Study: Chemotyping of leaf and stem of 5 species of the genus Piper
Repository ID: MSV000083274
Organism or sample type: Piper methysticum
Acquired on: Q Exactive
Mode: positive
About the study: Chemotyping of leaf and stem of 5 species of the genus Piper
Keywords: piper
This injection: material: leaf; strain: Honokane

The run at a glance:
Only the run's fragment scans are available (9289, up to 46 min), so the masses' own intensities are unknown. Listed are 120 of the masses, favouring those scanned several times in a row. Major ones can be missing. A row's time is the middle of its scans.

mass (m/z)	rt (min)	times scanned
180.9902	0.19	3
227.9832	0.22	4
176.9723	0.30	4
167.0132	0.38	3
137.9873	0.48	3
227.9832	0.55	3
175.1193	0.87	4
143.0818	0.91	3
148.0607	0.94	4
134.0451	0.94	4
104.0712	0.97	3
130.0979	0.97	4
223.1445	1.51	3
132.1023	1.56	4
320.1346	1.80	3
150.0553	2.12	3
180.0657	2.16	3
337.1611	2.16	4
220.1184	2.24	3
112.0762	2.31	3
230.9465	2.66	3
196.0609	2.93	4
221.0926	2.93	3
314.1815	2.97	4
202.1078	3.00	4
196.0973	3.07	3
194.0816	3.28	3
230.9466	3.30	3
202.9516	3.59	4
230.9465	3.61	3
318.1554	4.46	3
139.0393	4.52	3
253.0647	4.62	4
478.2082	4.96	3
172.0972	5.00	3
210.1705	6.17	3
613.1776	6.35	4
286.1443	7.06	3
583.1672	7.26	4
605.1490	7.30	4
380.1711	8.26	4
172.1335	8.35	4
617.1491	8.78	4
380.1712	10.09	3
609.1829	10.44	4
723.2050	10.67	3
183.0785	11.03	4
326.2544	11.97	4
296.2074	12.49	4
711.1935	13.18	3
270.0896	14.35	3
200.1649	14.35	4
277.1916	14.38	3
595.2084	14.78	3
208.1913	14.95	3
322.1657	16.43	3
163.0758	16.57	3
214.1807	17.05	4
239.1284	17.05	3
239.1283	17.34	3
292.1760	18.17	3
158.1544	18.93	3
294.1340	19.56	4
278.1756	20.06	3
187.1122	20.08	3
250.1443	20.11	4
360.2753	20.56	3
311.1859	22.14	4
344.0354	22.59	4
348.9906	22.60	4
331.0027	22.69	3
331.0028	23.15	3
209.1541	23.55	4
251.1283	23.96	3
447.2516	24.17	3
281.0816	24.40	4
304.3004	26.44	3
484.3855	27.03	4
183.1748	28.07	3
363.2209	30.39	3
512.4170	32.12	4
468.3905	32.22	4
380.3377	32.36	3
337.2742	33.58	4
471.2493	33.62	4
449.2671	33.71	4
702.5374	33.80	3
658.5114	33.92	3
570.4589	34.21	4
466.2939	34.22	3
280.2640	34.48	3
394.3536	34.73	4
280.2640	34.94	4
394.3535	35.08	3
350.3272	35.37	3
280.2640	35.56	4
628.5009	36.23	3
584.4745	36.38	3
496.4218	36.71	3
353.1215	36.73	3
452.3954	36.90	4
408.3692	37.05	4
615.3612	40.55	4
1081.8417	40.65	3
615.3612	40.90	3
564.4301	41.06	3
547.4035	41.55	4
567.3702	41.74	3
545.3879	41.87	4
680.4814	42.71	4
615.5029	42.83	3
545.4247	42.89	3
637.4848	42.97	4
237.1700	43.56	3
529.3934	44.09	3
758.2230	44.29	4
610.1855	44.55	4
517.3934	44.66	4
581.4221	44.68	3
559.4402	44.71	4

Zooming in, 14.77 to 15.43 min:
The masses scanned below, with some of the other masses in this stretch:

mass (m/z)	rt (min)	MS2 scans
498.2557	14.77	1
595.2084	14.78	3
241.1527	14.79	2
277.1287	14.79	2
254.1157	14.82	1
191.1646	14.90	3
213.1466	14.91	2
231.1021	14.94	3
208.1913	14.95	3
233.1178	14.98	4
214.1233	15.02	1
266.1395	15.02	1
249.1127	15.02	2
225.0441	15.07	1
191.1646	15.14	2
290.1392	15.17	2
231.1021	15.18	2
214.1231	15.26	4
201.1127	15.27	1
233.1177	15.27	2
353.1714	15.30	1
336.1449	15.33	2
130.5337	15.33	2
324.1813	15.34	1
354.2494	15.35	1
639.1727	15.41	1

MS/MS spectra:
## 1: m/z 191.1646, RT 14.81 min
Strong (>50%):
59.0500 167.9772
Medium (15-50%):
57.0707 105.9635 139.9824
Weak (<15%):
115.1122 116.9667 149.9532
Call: Ion C10H23O3+, likely [M+H]+ of C10H22O3; structure open. (p = 0.97).
Peak assignments:
- 57.0707 C4H9+ (loss of C6H14O3)
- 59.0500 C3H7O+ (loss of C7H16O2)
Candidates for C10H22O3 [M+H]+, with the chance of each:
- 1-(1-butoxypropan-2-yloxy)propan-2-ol, CCCCOCC(C)OCC(C)O 0.21
- 3-(3-butoxypropoxy)propan-1-ol, CCCCOCCCOCCCO (in silico) 0.05
- 2-(2-butoxypropoxy)propan-1-ol, CCCCOC(C)COC(C)CO 0.04
- something else 0.70

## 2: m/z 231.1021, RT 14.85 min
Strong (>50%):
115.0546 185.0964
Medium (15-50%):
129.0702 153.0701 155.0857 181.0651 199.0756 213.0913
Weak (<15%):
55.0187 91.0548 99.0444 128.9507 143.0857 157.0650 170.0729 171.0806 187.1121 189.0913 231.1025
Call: C14H14O3, seen as [M+H]+. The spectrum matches Kawain, COC1=CC(=O)OC(C=Cc2ccccc2)C1 (MSI level 2). Stereochemistry is not determined. Belongs to Phenylpropanoids and polyketides > Kavalactones.
Peak assignments:
- 55.0187 C3H3O+ (loss of C11H12O2)
- 91.0548 C7H7+ benzyl/tropylium
- 99.0444 C5H7O2+ (loss of C9H8O)
- 115.0546 C9H7+ (loss of C5H8O3)
- 129.0702 C10H9+ (loss of C4H6O3)
- 143.0857 C11H11+ (loss of C3H4O3)
- 153.0701 C12H9+ (loss of C2H6O3)
- 155.0857 C12H11+ (loss of C2H4O3)
- 157.0650 C11H9O+ (loss of C3H6O2)
- 171.0806 C12H11O+ (loss of C2H4O2)
- 181.0651 C13H9O+
- 185.0964 C13H13O+ (loss of CH2O2)
- 187.1121 C13H15O+ (loss of CO2)
- 189.0913 C12H13O2+ (loss of C2H2O)
- 199.0756 C13H11O2+ (loss of CH4O)
- 213.0913 C14H13O2+ (loss of H2O)
- 231.1025 precursor

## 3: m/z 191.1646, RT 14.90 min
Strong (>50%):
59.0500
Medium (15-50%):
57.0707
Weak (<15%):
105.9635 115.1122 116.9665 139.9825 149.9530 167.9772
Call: Ion C10H23O3+, likely [M+H]+ of C10H22O3; structure open. (p = 0.98). Likely class: Organooxygen compounds.
Peak assignments:
- 57.0707 C4H9+ (loss of C6H14O3)
- 59.0500 C3H7O+ (loss of C7H16O2)
Candidates for C10H22O3 [M+H]+, with the chance of each:
- 1-(1-butoxypropan-2-yloxy)propan-2-ol, CCCCOCC(C)OCC(C)O 0.21
- 3-(3-butoxypropoxy)propan-1-ol, CCCCOCCCOCCCO (in silico) 0.05
- 2-(2-butoxypropoxy)propan-1-ol, CCCCOC(C)COC(C)CO 0.04
- something else 0.70

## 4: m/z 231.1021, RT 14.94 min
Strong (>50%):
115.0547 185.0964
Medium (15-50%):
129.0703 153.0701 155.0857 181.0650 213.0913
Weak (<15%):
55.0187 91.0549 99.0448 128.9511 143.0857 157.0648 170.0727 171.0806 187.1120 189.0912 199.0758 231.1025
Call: C14H14O3, seen as [M+H]+. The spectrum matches Kawain, COC1=CC(=O)OC(C=Cc2ccccc2)C1 (MSI level 2). Class: Phenylpropanoids and polyketides / Kavalactones.
Peak assignments:
- 55.0187 C3H3O+ (loss of C11H12O2)
- 91.0549 C7H7+ benzyl/tropylium
- 99.0448 C5H7O2+ (loss of C9H8O)
- 115.0547 C9H7+ (loss of C5H8O3)
- 129.0703 C10H9+ (loss of C4H6O3)
- 143.0857 C11H11+ (loss of C3H4O3)
- 153.0701 C12H9+ (loss of C2H6O3)
- 155.0857 C12H11+ (loss of C2H4O3)
- 157.0648 C11H9O+ (loss of C3H6O2)
- 171.0806 C12H11O+ (loss of C2H4O2)
- 181.0650 C13H9O+
- 185.0964 C13H13O+ (loss of CH2O2)
- 187.1120 C13H15O+ (loss of CO2)
- 189.0912 C12H13O2+ (loss of C2H2O)
- 199.0758 C13H11O2+ (loss of CH4O)
- 213.0913 C14H13O2+ (loss of H2O)
- 231.1025 precursor

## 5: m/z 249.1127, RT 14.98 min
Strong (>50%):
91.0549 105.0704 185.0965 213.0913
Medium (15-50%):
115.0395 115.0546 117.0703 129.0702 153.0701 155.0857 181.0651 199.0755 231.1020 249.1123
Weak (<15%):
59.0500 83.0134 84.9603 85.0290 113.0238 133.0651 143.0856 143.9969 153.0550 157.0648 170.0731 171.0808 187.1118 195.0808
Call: 3-hydroxy-4-methoxy-2-(2-phenylethyl)-2,3-dihydropyran-6-one, C14H16O4, [M+H]+, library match (level 2). SMILES OC1C(OC)=CC(=O)OC1CCc1ccccc1.
Peak assignments:
- 83.0134 C4H3O2+ (loss of C10H14O2)
- 85.0290 C4H5O2+ (loss of C10H12O2)
- 91.0549 C7H7+ benzyl/tropylium
- 105.0704 C8H9+ (loss of C6H8O4)
- 113.0238 C5H5O3+ (loss of C9H12O)
- 115.0395 C5H7O3+ (loss of C9H10O)
- 115.0546 C9H7+ (loss of C5H10O4)
- 117.0703 C9H9+ (loss of C5H8O4)
- 129.0702 C10H9+ (loss of C4H8O4)
- 133.0651 C9H9O+ (loss of C5H8O3)
- 143.0856 C11H11+ (loss of C3H6O4)
- 153.0550 C8H9O3+ (loss of C6H8O)
- 153.0701 C12H9+
- 155.0857 C12H11+ (loss of C2H6O4)
- 157.0648 C11H9O+ (loss of C3H8O3)
- 171.0808 C12H11O+ (loss of C2H6O3)
- 181.0651 C13H9O+
- 185.0965 C13H13O+ (loss of CH2O2 + H2O)
- 187.1118 C13H15O+ (loss of CH2O3)
- 195.0808 C14H11O+ (loss of 3 H2O)
- 199.0755 C13H11O2+
- 213.0913 C14H13O2+ (loss of 2 H2O)
- 231.1020 C14H15O3+ (loss of H2O)
- 249.1123 precursor

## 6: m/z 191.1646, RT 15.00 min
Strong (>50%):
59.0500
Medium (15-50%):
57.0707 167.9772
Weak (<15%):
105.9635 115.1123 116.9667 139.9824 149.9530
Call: Ion C10H23O3+, likely [M+H]+ of C10H22O3; structure open. (p = 0.98). Likely class: Organooxygen compounds.
Peak assignments:
- 57.0707 C4H9+ (loss of C6H14O3)
- 59.0500 C3H7O+ (loss of C7H16O2)
Candidates for C10H22O3 [M+H]+, with the chance of each:
- 1-(1-butoxypropan-2-yloxy)propan-2-ol, CCCCOCC(C)OCC(C)O 0.21
- 3-(3-butoxypropoxy)propan-1-ol, CCCCOCCCOCCCO (in silico) 0.05
- 2-(2-butoxypropoxy)propan-1-ol, CCCCOC(C)COC(C)CO 0.04
- something else 0.70

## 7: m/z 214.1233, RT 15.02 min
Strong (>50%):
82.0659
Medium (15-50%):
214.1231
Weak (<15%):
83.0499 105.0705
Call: Ion formula C14H16NO+; adduct and structure open. (p = 1.00).
Peak assignments:
- 82.0659 C5H8N+ (loss of C9H8O)
- 83.0499 C5H7O+ (loss of C9H9N)
- 105.0705 C8H9+ (loss of C6H7NO)
- 214.1231 precursor
Candidates for C14H17NO2 [M+H-H2O]+, with the chance of each:
- O=C(CCc1ccccc1)N1C=CC(O)CC1 0.17
- something else 0.83

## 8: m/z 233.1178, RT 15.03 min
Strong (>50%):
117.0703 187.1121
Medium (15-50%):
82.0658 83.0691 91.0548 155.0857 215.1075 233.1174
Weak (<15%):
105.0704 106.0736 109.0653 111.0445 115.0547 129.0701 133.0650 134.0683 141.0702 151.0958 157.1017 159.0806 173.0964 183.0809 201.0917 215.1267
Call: C14H16O3, seen as [M+H]+. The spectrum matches Dihydrokavain, c1ccccc1CCC1CC(OC)=CC(=O)O1 (MSI level 2). (Phenylpropanoids and polyketides > Kavalactones).
Peak assignments:
- 91.0548 C7H7+ benzyl/tropylium
- 105.0704 C8H9+ (loss of C6H8O3)
- 109.0653 C7H9O+ (loss of C7H8O2)
- 111.0445 C6H7O2+ (loss of C8H10O)
- 115.0547 C9H7+ (loss of C5H10O3)
- 117.0703 C9H9+ (loss of C5H8O3)
- 129.0701 C10H9+ (loss of C4H8O3)
- 133.0650 C9H9O+ (loss of C5H8O2)
- 141.0702 C11H9+ (loss of C3H8O3)
- 155.0857 C12H11+ (loss of C2H6O3)
- 157.1017 C12H13+ (loss of C2H4O3)
- 159.0806 C11H11O+ (loss of C3H6O2)
- 173.0964 C12H13O+ (loss of C2H4O2)
- 183.0809 C13H11O+
- 187.1121 C13H15O+ (loss of CH2O2)
- 201.0917 C13H13O2+ (loss of CH4O)
- 215.1075 C14H15O2+ (loss of H2O)
- 233.1174 precursor

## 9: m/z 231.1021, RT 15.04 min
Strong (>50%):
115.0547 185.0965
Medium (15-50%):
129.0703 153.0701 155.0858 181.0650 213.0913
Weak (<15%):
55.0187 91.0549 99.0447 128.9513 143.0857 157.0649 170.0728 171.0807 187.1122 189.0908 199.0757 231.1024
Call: C14H14O3, seen as [M+H]+. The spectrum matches Kawain, COC1=CC(=O)OC(C=Cc2ccccc2)C1 (MSI level 2). Stereochemistry is not determined.
Peak assignments:
- 55.0187 C3H3O+ (loss of C11H12O2)
- 91.0549 C7H7+ benzyl/tropylium
- 99.0447 C5H7O2+ (loss of C9H8O)
- 115.0547 C9H7+ (loss of C5H8O3)
- 129.0703 C10H9+ (loss of C4H6O3)
- 143.0857 C11H11+ (loss of C3H4O3)
- 153.0701 C12H9+ (loss of C2H6O3)
- 155.0858 C12H11+ (loss of C2H4O3)
- 157.0649 C11H9O+ (loss of C3H6O2)
- 171.0807 C12H11O+ (loss of C2H4O2)
- 181.0650 C13H9O+
- 185.0965 C13H13O+ (loss of CH2O2)
- 187.1122 C13H15O+ (loss of CO2)
- 189.0908 C12H13O2+ (loss of C2H2O)
- 199.0757 C13H11O2+ (loss of CH4O)
- 213.0913 C14H13O2+ (loss of H2O)
- 231.1024 precursor

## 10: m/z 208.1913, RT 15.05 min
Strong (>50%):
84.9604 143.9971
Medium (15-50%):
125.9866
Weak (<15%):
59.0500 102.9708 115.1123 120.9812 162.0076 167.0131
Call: Best ion formula, uncertain: C10H26NO3+. This scan alone may not settle the call. Some main peaks are unassigned, so the spectrum may be mixed.

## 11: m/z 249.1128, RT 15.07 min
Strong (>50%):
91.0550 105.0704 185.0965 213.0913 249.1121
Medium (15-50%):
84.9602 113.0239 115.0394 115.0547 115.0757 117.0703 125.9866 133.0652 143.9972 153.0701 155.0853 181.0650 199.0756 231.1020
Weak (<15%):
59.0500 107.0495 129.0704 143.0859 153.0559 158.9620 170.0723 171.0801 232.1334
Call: Level 3: C14H16O4 | [M+H]+ | 3-hydroxy-4-methoxy-2-(2-phenylethyl)-2,3-dihydropyran-6-one or isomer | COC1=CC(=O)OC(CCc2ccccc2)C1O. (Phenylpropanoids and polyketides / Kavalactones).
Peak assignments:
- 91.0550 C7H7+ (loss of C7H10O4)
- 105.0704 C8H9+ (loss of C6H8O4)
- 113.0239 C5H5O3+ (loss of C9H12O)
- 115.0394 C5H7O3+ (loss of C9H10O)
- 115.0547 C9H7+ (loss of C5H10O4)
- 117.0703 C9H9+ (loss of C5H8O4)
- 129.0704 C10H9+ (loss of C4H8O4)
- 133.0652 C9H9O+ (loss of C5H8O3)
- 143.0859 C11H11+ (loss of C3H6O4)
- 153.0559 C8H9O3+ (loss of C6H8O)
- 153.0701 C12H9+
- 155.0853 C12H11+ (loss of C2H6O4)
- 171.0801 C12H11O+ (loss of C2H6O3)
- 181.0650 C13H9O+
- 185.0965 C13H13O+ (loss of CH2O2 + H2O)
- 199.0756 C13H11O2+
- 213.0913 C14H13O2+ (loss of 2 H2O)
- 231.1020 C14H15O3+ (loss of H2O)
- 249.1121 precursor

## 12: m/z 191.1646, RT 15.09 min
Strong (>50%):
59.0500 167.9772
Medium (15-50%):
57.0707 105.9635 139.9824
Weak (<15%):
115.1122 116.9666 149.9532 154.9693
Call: Ion C10H23O3+, likely [M+H]+ of C10H22O3; structure open. (p = 0.97). Likely class: Organooxygen compounds.
Peak assignments:
- 57.0707 C4H9+ (loss of C6H14O3)
- 59.0500 C3H7O+ (loss of C7H16O2)
Candidates for C10H22O3 [M+H]+, with the chance of each:
- 1-(1-butoxypropan-2-yloxy)propan-2-ol, CCCCOCC(C)OCC(C)O 0.21
- 3-(3-butoxypropoxy)propan-1-ol, CCCCOCCCOCCCO (in silico) 0.05
- 2-(2-butoxypropoxy)propan-1-ol, CCCCOC(C)COC(C)CO 0.04
- something else 0.70

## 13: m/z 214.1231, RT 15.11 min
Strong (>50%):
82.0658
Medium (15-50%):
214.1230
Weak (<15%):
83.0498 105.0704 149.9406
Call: Ion formula C14H16NO+; adduct and structure open. (p = 1.00).
Peak assignments:
- 82.0658 C5H8N+ (loss of C9H8O)
- 83.0498 C5H7O+ (loss of C9H9N)
- 105.0704 C8H9+ (loss of C6H7NO)
- 214.1230 precursor
Candidates for C14H17NO2 [M+H-H2O]+, with the chance of each:
- O=C(CCc1ccccc1)N1C=CC(O)CC1 0.17
- something else 0.83

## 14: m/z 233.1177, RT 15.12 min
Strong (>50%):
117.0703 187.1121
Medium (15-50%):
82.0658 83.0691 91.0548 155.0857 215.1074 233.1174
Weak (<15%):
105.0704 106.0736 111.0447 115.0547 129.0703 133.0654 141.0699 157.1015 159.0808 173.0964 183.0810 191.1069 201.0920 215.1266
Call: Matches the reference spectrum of Dihydrokavain. Formula C14H16O3, ion [M+H]+, structure COC1=CC(=O)OC(CCc2ccccc2)C1. Compound class: Phenylpropanoids and polyketides > Kavalactones.
Peak assignments:
- 91.0548 C7H7+ benzyl/tropylium
- 105.0704 C8H9+ (loss of C6H8O3)
- 111.0447 C6H7O2+ (loss of C8H10O)
- 115.0547 C9H7+ (loss of C5H10O3)
- 117.0703 C9H9+ (loss of C5H8O3)
- 129.0703 C10H9+ (loss of C4H8O3)
- 133.0654 C9H9O+ (loss of C5H8O2)
- 141.0699 C11H9+ (loss of C3H8O3)
- 155.0857 C12H11+ (loss of C2H6O3)
- 157.1015 C12H13+ (loss of C2H4O3)
- 159.0808 C11H11O+ (loss of C3H6O2)
- 173.0964 C12H13O+ (loss of C2H4O2)
- 183.0810 C13H11O+
- 187.1121 C13H15O+ (loss of CH2O2)
- 191.1069 C12H15O2+ (loss of C2H2O)
- 201.0920 C13H13O2+ (loss of CH4O)
- 215.1074 C14H15O2+ (loss of H2O)
- 233.1174 precursor

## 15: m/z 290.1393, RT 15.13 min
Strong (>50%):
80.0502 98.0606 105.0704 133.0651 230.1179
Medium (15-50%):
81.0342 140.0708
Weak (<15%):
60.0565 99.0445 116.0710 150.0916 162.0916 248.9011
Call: Ion formula C16H20NO4+; adduct and structure open. (p = 1.00).
Peak assignments:
- 80.0502 C5H6N+
- 81.0342 C5H5O+
- 98.0606 C5H8NO+ (loss of C11H12O3)
- 99.0445 C5H7O2+ (loss of C11H13NO2)
- 105.0704 C8H9+ (loss of C8H11NO4)
- 133.0651 C9H9O+ (loss of C7H11NO3)
- 140.0708 C7H10NO2+ (loss of C9H10O2)
- 150.0916 C9H12NO+ (loss of C7H8O3)
- 162.0916 C10H12NO+ (loss of C6H8O3)
- 230.1179 C14H16NO2+ (loss of C2H4O2)

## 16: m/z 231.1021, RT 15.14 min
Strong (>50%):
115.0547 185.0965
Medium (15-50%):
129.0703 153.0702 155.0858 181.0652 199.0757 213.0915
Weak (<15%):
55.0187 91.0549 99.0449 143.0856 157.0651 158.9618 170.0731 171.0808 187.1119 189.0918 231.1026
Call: C14H14O3, seen as [M+H]+. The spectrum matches Kawain, COC1=CC(=O)OC(C=Cc2ccccc2)C1 (MSI level 2). Belongs to Phenylpropanoids and polyketides / Kavalactones.
Peak assignments:
- 55.0187 C3H3O+ (loss of C11H12O2)
- 91.0549 C7H7+ benzyl/tropylium
- 99.0449 C5H7O2+ (loss of C9H8O)
- 115.0547 C9H7+ (loss of C5H8O3)
- 129.0703 C10H9+ (loss of C4H6O3)
- 143.0856 C11H11+ (loss of C3H4O3)
- 153.0702 C12H9+ (loss of C2H6O3)
- 155.0858 C12H11+ (loss of C2H4O3)
- 157.0651 C11H9O+ (loss of C3H6O2)
- 171.0808 C12H11O+ (loss of C2H4O2)
- 181.0652 C13H9O+
- 185.0965 C13H13O+ (loss of CH2O2)
- 187.1119 C13H15O+ (loss of CO2)
- 189.0918 C12H13O2+ (loss of C2H2O)
- 199.0757 C13H11O2+ (loss of CH4O)
- 213.0915 C14H13O2+ (loss of H2O)
- 231.1026 precursor

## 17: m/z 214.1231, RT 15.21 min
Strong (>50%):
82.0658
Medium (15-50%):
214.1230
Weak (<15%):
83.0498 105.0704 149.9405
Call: Ion formula C14H16NO+; adduct and structure open. (p = 1.00).
Peak assignments:
- 82.0658 C5H8N+ (loss of C9H8O)
- 83.0498 C5H7O+ (loss of C9H9N)
- 105.0704 C8H9+ (loss of C6H7NO)
- 214.1230 precursor
Candidates for C14H17NO2 [M+H-H2O]+, with the chance of each:
- O=C(CCc1ccccc1)N1C=CC(O)CC1 0.17
- something else 0.83

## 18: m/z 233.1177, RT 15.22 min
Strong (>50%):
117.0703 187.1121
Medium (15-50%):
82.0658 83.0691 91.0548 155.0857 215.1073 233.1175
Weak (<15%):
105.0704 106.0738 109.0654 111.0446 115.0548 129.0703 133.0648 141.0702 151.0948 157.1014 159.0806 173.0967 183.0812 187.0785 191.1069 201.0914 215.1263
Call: Level 2: Dihydrokavain | C14H16O3 | [M+H]+ | COC1=CC(=O)OC(CCc2ccccc2)C1. Belongs to Phenylpropanoids and polyketides / Kavalactones.
Peak assignments:
- 91.0548 C7H7+ benzyl/tropylium
- 105.0704 C8H9+ (loss of C6H8O3)
- 109.0654 C7H9O+ (loss of C7H8O2)
- 111.0446 C6H7O2+ (loss of C8H10O)
- 115.0548 C9H7+ (loss of C5H10O3)
- 117.0703 C9H9+ (loss of C5H8O3)
- 129.0703 C10H9+ (loss of C4H8O3)
- 133.0648 C9H9O+ (loss of C5H8O2)
- 141.0702 C11H9+ (loss of C3H8O3)
- 155.0857 C12H11+ (loss of C2H6O3)
- 157.1014 C12H13+ (loss of C2H4O3)
- 159.0806 C11H11O+ (loss of C3H6O2)
- 173.0967 C12H13O+ (loss of C2H4O2)
- 183.0812 C13H11O+
- 187.1121 C13H15O+ (loss of CH2O2)
- 191.1069 C12H15O2+ (loss of C2H2O)
- 201.0914 C13H13O2+ (loss of CH4O)
- 215.1073 C14H15O2+ (loss of H2O)
- 233.1175 precursor

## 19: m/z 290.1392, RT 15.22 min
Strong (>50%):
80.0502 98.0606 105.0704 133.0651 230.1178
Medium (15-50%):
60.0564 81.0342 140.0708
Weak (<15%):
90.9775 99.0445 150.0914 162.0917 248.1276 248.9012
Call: Ion formula C16H20NO4+; adduct and structure open. (p = 1.00).
Peak assignments:
- 80.0502 C5H6N+
- 81.0342 C5H5O+
- 98.0606 C5H8NO+ (loss of C11H12O3)
- 99.0445 C5H7O2+ (loss of C11H13NO2)
- 105.0704 C8H9+ (loss of C8H11NO4)
- 133.0651 C9H9O+ (loss of C7H11NO3)
- 140.0708 C7H10NO2+ (loss of C9H10O2)
- 150.0914 C9H12NO+ (loss of C7H8O3)
- 162.0917 C10H12NO+ (loss of C6H8O3)
- 230.1178 C14H16NO2+ (loss of C2H4O2)

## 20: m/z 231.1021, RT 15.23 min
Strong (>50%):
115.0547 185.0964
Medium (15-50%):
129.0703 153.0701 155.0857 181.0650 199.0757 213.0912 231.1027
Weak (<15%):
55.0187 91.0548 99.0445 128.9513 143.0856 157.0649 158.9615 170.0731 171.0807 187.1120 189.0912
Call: [M+H]+ of Kawain (C14H14O3); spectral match. COC1=CC(=O)OC(C=Cc2ccccc2)C1. Belongs to Kavalactones.
Peak assignments:
- 55.0187 C3H3O+ (loss of C11H12O2)
- 91.0548 C7H7+ benzyl/tropylium
- 99.0445 C5H7O2+ (loss of C9H8O)
- 115.0547 C9H7+ (loss of C5H8O3)
- 129.0703 C10H9+ (loss of C4H6O3)
- 143.0856 C11H11+ (loss of C3H4O3)
- 153.0701 C12H9+ (loss of C2H6O3)
- 155.0857 C12H11+ (loss of C2H4O3)
- 157.0649 C11H9O+ (loss of C3H6O2)
- 171.0807 C12H11O+ (loss of C2H4O2)
- 181.0650 C13H9O+
- 185.0964 C13H13O+ (loss of CH2O2)
- 187.1120 C13H15O+ (loss of CO2)
- 189.0912 C12H13O2+ (loss of C2H2O)
- 199.0757 C13H11O2+ (loss of CH4O)
- 213.0912 C14H13O2+ (loss of H2O)
- 231.1027 precursor

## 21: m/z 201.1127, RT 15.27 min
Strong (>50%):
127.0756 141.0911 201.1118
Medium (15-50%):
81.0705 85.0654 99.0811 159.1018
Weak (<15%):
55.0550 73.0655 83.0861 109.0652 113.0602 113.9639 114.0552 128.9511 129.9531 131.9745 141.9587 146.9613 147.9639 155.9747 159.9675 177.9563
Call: Ion formula C10H17O4+; adduct and structure open. (p = 0.99).
Peak assignments:
- 55.0550 C4H7+ (loss of C6H10O4)
- 73.0655 C4H9O+ (loss of C6H8O3)
- 81.0705 C6H9+ (loss of C4H8O4)
- 83.0861 C6H11+ (loss of C4H6O4)
- 85.0654 C5H9O+ (loss of C5H8O3)
- 99.0811 C6H11O+ (loss of C4H6O3)
- 109.0652 C7H9O+ (loss of C3H8O3)
- 113.0602 C6H9O2+ (loss of C4H8O2)
- 127.0756 C7H11O2+ (loss of C3H6O2)
- 141.0911 C8H13O2+ (loss of C2H4O2)
- 159.1018 C8H15O3+ (loss of C2H2O)
- 201.1118 precursor

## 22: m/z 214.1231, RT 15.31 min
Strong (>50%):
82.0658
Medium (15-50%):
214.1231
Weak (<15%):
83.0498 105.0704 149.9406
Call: Ion formula C14H16NO+; adduct and structure open. (p = 1.00).
Peak assignments:
- 82.0658 C5H8N+ (loss of C9H8O)
- 83.0498 C5H7O+ (loss of C9H9N)
- 105.0704 C8H9+ (loss of C6H7NO)
- 214.1231 precursor
Candidates for C14H17NO2 [M+H-H2O]+, with the chance of each:
- O=C(CCc1ccccc1)N1C=CC(O)CC1 0.17
- something else 0.83

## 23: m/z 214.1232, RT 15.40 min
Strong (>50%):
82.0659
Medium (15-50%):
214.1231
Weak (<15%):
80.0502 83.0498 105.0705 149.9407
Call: Ion formula C14H16NO+; adduct and structure open. (p = 1.00).
Peak assignments:
- 82.0659 C5H8N+ (loss of C9H8O)
- 83.0498 C5H7O+ (loss of C9H9N)
- 105.0705 C8H9+ (loss of C6H7NO)
- 214.1231 precursor
Candidates for C14H17NO2 [M+H-H2O]+, with the chance of each:
- O=C(CCc1ccccc1)N1C=CC(O)CC1 0.17
- something else 0.83

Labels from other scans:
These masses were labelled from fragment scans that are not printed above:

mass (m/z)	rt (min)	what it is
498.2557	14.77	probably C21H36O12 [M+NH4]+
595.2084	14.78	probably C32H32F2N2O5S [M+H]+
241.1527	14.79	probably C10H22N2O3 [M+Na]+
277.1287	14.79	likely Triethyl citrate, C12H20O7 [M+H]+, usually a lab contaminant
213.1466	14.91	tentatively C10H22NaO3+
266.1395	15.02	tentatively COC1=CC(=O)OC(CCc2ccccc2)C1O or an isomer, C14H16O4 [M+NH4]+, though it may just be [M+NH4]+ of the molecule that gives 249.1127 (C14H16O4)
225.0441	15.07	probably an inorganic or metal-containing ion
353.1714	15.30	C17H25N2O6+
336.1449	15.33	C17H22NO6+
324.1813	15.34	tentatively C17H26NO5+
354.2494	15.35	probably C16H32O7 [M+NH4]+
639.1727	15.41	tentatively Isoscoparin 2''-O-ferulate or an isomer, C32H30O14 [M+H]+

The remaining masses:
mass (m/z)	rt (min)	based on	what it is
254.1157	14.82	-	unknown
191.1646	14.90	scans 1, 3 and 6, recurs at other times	probably C10H22O3 [M+H]+ (perhaps background, or a peak's tail)
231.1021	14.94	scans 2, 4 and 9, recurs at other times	putatively Kawain, C14H14O3 [M+H]+ (perhaps background, or a peak's tail)
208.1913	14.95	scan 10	tentatively C10H26NO3+ (the spectrum may be mixed)
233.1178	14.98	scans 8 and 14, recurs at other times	putatively Dihydrokavain, C14H16O3 [M+H]+ (perhaps background, or a peak's tail)
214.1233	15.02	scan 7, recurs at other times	C14H16NO+ (perhaps background, or a peak's tail)
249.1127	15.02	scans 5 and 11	putatively 3-hydroxy-4-methoxy-2-(2-phenylethyl)-2,3-dihydropyran-6-one, C14H16O4 [M+H]+
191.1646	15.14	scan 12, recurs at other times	probably C10H22O3 [M+H]+ (perhaps background, or a peak's tail)
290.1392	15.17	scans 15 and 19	C16H20NO4+
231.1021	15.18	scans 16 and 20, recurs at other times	putatively Kawain, C14H14O3 [M+H]+ (perhaps background, or a peak's tail)
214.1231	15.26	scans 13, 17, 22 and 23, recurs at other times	C14H16NO+ (perhaps background, or a peak's tail)
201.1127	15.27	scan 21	C10H17O4+
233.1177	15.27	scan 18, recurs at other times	putatively Dihydrokavain, C14H16O3 [M+H]+ (perhaps background, or a peak's tail)
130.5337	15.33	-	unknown